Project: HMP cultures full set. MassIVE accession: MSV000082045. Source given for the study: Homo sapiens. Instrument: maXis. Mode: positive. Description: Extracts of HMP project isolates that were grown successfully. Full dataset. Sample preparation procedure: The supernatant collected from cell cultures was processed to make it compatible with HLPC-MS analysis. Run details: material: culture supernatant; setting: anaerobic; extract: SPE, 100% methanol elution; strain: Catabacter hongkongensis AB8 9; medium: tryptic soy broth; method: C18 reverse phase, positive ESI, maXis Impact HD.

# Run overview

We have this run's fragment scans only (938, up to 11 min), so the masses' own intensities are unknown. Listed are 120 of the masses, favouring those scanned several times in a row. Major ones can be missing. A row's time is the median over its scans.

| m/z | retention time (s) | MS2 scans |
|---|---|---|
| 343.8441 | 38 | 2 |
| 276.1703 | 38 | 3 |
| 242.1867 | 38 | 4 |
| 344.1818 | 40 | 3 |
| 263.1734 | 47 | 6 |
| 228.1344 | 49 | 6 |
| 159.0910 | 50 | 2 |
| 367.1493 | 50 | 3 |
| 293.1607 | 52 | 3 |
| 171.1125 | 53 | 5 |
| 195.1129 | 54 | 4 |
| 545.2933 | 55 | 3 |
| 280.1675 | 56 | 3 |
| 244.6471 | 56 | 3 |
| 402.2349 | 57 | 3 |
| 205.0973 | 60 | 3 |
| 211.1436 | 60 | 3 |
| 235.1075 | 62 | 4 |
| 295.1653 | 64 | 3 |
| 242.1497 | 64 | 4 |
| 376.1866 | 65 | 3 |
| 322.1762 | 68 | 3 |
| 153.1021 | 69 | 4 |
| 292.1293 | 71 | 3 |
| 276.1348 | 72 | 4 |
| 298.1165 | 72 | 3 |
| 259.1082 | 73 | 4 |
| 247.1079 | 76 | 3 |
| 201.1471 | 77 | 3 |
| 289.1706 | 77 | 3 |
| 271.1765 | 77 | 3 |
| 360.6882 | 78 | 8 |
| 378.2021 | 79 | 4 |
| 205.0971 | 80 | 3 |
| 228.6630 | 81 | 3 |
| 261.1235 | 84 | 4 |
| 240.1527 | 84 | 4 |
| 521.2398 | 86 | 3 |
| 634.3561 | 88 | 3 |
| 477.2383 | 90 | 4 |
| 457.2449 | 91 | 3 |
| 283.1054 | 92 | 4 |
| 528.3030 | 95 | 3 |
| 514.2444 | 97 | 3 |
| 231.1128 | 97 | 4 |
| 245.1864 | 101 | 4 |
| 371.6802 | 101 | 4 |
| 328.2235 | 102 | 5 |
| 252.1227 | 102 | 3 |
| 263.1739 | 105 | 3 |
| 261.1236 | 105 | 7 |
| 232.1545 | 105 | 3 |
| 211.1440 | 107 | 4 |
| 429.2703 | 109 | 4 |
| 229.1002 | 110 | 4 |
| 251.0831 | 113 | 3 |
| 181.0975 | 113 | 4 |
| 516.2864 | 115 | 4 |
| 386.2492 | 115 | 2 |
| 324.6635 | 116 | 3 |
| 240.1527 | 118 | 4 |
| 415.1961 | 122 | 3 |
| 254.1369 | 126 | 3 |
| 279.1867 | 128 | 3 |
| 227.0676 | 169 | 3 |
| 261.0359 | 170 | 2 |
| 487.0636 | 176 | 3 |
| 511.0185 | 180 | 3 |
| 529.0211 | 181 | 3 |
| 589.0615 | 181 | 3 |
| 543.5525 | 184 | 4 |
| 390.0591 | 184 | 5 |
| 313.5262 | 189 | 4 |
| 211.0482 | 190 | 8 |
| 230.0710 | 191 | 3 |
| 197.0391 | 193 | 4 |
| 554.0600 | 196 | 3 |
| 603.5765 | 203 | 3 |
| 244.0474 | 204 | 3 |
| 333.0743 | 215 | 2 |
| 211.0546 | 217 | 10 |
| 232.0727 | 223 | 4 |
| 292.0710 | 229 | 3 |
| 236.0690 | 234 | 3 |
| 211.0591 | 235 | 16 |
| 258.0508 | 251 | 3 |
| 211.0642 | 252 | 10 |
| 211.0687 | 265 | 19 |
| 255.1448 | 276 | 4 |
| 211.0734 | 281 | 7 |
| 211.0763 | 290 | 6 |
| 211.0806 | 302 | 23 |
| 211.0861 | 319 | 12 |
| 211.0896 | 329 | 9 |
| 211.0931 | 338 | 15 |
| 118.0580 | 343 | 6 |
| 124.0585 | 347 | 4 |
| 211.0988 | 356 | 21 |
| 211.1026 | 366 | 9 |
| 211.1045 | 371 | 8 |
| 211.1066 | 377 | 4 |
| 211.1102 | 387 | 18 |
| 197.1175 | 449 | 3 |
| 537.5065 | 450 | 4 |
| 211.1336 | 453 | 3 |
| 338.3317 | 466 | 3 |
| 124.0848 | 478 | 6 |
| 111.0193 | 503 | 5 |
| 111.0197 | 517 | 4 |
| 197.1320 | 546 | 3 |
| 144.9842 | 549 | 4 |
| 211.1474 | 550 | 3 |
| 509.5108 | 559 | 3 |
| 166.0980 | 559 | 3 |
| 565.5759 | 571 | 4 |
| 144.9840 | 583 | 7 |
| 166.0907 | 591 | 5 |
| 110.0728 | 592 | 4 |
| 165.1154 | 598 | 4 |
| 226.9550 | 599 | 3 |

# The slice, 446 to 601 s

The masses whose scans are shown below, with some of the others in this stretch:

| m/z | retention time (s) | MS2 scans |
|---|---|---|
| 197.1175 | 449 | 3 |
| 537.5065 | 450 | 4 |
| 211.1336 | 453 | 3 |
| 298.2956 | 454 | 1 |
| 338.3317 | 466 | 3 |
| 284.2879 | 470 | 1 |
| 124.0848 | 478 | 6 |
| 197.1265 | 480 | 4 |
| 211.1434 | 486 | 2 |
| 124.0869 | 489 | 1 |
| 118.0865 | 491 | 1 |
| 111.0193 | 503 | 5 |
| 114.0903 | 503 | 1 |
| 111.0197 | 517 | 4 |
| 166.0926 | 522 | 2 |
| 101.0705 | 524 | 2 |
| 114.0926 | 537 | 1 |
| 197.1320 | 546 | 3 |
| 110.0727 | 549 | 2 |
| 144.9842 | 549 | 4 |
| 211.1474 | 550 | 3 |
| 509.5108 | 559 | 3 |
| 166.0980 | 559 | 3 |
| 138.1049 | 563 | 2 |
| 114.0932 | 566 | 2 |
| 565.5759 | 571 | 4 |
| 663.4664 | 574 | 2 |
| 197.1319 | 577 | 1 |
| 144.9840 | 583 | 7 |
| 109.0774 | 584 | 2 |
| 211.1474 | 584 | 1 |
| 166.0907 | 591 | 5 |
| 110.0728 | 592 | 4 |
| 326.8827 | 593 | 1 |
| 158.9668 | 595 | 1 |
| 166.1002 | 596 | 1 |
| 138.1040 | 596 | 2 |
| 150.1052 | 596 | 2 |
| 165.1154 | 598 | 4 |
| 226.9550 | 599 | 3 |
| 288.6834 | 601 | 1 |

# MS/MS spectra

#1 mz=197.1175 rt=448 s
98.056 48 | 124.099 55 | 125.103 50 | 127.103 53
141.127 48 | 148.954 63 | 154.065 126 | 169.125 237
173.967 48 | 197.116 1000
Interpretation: Best ion formula, uncertain: C11H17O3+. This scan alone may not settle the call.

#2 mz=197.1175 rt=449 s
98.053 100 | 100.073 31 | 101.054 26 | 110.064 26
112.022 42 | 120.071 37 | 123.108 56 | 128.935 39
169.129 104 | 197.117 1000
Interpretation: Best ion formula, uncertain: C11H17O3+. This scan alone may not settle the call.

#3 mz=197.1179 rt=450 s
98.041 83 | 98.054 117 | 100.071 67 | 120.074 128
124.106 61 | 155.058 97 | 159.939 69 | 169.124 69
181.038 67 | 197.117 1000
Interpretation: Best ion formula, uncertain: C11H17O3+. This scan alone may not settle the call.

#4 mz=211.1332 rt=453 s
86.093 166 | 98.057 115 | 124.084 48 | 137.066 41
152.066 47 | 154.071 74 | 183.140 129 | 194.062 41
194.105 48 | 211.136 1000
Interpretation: Precursor loses NH3 to 194.105.

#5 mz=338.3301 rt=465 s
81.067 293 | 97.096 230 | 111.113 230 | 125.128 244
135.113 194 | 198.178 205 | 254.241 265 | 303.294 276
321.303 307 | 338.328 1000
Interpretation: Precursor loses NH3 to 321.303, H2O + NH3 to 303.294.

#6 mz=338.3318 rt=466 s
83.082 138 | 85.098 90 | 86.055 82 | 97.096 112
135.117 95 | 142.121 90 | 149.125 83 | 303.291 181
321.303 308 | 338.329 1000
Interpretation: Precursor loses NH3 to 321.303. By mass alone: 135.117 C10H15+.

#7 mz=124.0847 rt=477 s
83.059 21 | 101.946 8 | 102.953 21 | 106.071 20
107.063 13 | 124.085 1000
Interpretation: Best ion formula, uncertain: C4H11N3Na+. This scan alone may not settle the call.

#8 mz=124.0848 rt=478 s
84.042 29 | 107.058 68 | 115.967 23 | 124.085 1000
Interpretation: Best ion formula, uncertain: C4H11N3Na+. This scan alone may not settle the call. Estimated probability 0.83.
Peaks: m/z 107.058 C4H8N2Na+ (NH3 lost); m/z 124.085 precursor

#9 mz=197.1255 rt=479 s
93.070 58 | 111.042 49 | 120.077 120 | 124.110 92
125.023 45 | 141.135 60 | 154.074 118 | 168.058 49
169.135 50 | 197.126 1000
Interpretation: No confident match or formula.

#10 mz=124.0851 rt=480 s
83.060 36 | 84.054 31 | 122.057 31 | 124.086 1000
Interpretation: Likely formula C4H11N3 ([M+Na]+, ion C4H11N3Na+). This scan alone may not settle the call. Estimated probability 0.72.
Peaks: m/z 83.060 C4H7N2+; m/z 124.086 precursor

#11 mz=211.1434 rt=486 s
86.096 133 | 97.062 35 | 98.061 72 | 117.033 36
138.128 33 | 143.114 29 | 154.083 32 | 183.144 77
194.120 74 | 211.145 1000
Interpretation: Composition C11H19N2O2+; not identified further.

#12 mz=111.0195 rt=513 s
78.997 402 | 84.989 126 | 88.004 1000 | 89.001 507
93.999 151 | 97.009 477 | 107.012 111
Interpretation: Best ion formula, uncertain: C2H8O3P+. This scan alone may not settle the call. Some main peaks are unassigned, so the spectrum may be mixed.

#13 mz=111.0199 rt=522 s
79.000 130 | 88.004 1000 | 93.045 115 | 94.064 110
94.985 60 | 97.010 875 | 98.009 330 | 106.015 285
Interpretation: Best ion formula, uncertain: C2H8O3P+. This scan alone may not settle the call. Some main peaks are unassigned, so the spectrum may be mixed.

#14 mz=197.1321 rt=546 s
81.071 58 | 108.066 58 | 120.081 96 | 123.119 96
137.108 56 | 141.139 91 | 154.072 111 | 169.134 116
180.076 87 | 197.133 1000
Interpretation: By mass alone: 81.071 C6H9+.

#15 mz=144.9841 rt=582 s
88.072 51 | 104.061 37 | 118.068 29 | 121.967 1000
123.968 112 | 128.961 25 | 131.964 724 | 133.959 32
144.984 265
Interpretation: Likely chromium adduct ion: CrC2H7NO3+. Estimated probability 0.86.

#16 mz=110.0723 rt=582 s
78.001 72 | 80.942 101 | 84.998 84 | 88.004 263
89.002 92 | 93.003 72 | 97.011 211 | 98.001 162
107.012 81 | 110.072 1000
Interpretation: Likely formula C5H7N3 ([M+H]+, ion C5H8N3+).

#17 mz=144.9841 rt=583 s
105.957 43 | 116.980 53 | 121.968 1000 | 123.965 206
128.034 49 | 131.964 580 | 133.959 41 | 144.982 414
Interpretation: Best ion formula, uncertain: C5H2N2NaS+. This scan alone may not settle the call. Some main peaks are unassigned, so the spectrum may be mixed.

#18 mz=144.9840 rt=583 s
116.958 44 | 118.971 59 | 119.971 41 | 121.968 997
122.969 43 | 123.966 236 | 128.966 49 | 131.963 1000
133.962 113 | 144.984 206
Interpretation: Best ion formula, uncertain: C5H2N2NaS+. This scan alone may not settle the call. Some main peaks are unassigned, so the spectrum may be mixed.

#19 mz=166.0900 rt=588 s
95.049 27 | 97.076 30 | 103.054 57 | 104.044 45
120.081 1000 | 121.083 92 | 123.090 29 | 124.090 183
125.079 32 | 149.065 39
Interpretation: Best ion formula, uncertain: C6H16NO2S+. This scan alone may not settle the call.

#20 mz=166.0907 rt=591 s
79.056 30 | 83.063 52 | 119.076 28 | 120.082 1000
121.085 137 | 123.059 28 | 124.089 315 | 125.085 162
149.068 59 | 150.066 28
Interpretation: Best ion formula, uncertain: C6H16NO2S+. This scan alone may not settle the call.

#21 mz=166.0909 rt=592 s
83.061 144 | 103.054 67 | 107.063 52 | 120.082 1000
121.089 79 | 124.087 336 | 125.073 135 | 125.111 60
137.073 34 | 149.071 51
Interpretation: Best ion formula, uncertain: C6H16NO2S+. This scan alone may not settle the call.

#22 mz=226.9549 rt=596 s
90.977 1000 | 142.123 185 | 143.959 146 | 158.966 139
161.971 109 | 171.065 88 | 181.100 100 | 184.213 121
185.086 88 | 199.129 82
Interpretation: Reads as inorganic or metal-containing ion. This scan alone may not settle the call. Estimated probability 0.72.

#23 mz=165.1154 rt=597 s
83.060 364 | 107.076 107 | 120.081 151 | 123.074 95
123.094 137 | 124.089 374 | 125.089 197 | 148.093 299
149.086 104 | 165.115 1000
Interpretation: Possibly a dimer of the ion at 83.060. By mass alone: 120.081 C8H10N+. Often a marker: 120.081 (phenylalanine immonium); isomers are possible.

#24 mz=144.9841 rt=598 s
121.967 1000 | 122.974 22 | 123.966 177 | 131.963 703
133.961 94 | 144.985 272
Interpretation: Best ion formula, uncertain: C5H2N2NaS+. This scan alone may not settle the call. Some main peaks are unassigned, so the spectrum may be mixed.

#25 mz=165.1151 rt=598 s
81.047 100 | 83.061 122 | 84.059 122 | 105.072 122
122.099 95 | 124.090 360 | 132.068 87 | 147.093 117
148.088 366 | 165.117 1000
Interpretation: Precursor loses NH3 to 148.088. By mass alone: 83.061 C4H7N2+.

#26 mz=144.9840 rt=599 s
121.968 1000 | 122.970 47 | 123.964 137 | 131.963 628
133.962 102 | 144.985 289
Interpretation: Best ion formula, uncertain: C5H2N2NaS+. This scan alone may not settle the call. Some main peaks are unassigned, so the spectrum may be mixed.

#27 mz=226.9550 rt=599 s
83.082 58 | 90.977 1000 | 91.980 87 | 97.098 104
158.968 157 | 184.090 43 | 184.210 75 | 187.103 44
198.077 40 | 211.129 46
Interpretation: Reads as inorganic or metal-containing ion. This scan alone may not settle the call. Estimated probability 0.66.

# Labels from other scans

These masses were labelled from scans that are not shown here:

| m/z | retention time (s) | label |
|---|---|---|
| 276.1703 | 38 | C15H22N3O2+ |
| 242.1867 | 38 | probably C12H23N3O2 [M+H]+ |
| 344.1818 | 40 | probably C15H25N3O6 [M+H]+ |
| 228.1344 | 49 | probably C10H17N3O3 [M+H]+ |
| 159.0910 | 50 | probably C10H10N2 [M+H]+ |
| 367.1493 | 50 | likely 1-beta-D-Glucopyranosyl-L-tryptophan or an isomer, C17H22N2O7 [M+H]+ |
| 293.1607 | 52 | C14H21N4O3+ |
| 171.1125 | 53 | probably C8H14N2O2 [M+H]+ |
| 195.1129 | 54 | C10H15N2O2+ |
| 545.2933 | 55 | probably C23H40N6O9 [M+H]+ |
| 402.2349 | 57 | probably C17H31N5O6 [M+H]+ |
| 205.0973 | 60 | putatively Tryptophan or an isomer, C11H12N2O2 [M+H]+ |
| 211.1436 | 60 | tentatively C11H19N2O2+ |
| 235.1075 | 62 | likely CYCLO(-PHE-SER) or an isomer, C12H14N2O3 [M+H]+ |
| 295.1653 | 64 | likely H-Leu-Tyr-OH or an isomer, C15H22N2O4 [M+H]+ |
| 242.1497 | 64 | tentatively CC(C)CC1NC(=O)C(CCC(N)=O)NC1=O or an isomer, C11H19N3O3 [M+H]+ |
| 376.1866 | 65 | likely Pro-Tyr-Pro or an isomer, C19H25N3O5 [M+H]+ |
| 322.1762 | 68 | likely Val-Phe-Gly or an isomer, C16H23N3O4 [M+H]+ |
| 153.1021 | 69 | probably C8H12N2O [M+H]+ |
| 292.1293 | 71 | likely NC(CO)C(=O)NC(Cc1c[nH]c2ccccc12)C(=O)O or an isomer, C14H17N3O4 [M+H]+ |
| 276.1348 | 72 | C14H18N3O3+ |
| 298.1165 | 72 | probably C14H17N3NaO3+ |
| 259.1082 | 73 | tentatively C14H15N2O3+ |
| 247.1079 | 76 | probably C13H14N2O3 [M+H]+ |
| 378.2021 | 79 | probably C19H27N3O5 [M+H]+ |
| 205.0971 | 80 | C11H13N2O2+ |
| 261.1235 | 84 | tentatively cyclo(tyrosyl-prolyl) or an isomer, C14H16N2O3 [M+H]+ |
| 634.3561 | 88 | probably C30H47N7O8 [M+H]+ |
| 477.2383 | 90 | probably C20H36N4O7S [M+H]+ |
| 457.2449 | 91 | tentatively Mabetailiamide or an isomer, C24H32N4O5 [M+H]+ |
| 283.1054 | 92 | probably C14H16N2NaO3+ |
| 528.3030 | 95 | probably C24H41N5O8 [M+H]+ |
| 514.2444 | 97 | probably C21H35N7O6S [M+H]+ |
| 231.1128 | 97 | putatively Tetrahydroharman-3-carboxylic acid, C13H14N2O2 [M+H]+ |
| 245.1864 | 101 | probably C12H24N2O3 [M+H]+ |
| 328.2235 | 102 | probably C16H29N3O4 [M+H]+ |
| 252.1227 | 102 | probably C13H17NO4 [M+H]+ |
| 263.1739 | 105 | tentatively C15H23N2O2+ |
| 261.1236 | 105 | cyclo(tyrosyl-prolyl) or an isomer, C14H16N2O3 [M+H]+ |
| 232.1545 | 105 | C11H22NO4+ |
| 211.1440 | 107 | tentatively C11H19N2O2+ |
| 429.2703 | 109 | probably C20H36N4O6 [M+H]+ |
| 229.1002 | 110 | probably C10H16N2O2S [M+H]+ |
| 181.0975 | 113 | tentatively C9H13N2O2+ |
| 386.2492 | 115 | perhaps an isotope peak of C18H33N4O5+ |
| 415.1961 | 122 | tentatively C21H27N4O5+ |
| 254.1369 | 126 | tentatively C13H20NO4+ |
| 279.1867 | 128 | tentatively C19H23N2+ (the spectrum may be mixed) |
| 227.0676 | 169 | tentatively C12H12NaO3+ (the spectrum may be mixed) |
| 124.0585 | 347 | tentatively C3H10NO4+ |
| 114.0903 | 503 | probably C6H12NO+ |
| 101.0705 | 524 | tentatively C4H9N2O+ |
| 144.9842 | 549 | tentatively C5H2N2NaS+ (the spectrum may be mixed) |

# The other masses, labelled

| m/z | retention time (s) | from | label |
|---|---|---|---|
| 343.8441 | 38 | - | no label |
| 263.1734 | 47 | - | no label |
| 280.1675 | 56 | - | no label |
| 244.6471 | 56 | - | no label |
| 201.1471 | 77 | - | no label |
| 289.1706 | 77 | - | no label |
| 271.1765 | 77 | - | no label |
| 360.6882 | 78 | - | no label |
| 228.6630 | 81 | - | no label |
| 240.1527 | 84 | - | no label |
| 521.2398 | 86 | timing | probably [2M+H]+ of the molecule that gives 261.1235 (tentatively cyclo(tyrosyl-prolyl) or an isomer) |
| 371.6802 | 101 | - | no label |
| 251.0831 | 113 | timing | probably [M+Na]+ of the molecule that gives 229.1002 (C10H16N2O2S) |
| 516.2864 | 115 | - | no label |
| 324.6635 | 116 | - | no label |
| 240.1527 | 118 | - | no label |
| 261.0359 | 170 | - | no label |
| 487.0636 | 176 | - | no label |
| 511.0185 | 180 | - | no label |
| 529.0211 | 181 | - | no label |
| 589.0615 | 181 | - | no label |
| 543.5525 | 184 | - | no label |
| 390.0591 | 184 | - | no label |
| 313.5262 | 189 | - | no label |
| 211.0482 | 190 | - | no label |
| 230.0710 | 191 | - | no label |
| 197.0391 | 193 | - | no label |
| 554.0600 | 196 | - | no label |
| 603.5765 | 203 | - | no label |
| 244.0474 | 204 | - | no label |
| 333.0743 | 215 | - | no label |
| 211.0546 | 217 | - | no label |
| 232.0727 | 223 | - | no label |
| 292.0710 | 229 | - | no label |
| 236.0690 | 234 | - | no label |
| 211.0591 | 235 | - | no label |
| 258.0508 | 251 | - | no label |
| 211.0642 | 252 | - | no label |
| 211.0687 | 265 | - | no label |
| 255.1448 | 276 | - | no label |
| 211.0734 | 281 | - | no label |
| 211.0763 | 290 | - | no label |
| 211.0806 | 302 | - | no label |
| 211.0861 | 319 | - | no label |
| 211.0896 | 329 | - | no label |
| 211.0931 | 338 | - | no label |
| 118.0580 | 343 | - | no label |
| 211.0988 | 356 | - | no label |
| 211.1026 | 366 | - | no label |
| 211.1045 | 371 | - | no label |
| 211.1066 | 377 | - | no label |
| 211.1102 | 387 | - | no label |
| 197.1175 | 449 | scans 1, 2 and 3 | tentatively C11H17O3+ |
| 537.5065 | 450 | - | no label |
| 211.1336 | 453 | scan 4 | no label |
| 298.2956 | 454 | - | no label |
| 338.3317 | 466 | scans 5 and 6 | no label |
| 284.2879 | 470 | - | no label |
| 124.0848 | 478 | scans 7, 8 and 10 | probably C4H11N3 [M+Na]+ |
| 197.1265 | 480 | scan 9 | no label |
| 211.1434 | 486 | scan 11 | probably C11H19N2O2+ |
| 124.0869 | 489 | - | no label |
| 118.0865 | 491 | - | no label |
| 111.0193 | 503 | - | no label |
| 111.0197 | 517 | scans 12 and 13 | tentatively C2H8O3P+ (the spectrum may be mixed) |
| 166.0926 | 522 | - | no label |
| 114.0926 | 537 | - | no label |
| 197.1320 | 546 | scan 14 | no label |
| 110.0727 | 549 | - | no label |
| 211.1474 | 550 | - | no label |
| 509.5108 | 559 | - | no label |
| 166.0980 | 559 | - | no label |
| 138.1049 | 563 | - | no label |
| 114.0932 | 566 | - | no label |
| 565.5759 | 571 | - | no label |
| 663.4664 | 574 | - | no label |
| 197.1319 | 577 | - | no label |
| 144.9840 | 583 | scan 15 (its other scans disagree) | probably a chromium adduct ion |
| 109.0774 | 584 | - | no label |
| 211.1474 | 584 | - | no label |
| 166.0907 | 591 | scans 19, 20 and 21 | tentatively C6H16NO2S+ |
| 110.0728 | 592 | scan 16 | probably C5H7N3 [M+H]+ |
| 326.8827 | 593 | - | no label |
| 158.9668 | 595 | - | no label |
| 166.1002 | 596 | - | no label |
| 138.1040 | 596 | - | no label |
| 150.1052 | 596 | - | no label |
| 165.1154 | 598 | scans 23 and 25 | no label |
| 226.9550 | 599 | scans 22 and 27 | probably an inorganic or metal-containing ion |
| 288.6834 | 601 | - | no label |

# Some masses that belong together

- At 84 s, 2 masses probably come from one molecule, tentatively cyclo(tyrosyl-prolyl) or an isomer (C14H16N2O3): 261.1235 [M+H]+ and 521.2398 [2M+H]+.
- At 110 s, 2 masses probably come from one molecule, C10H16N2O2S: 229.1002 [M+H]+ and 251.0831 [M+Na]+.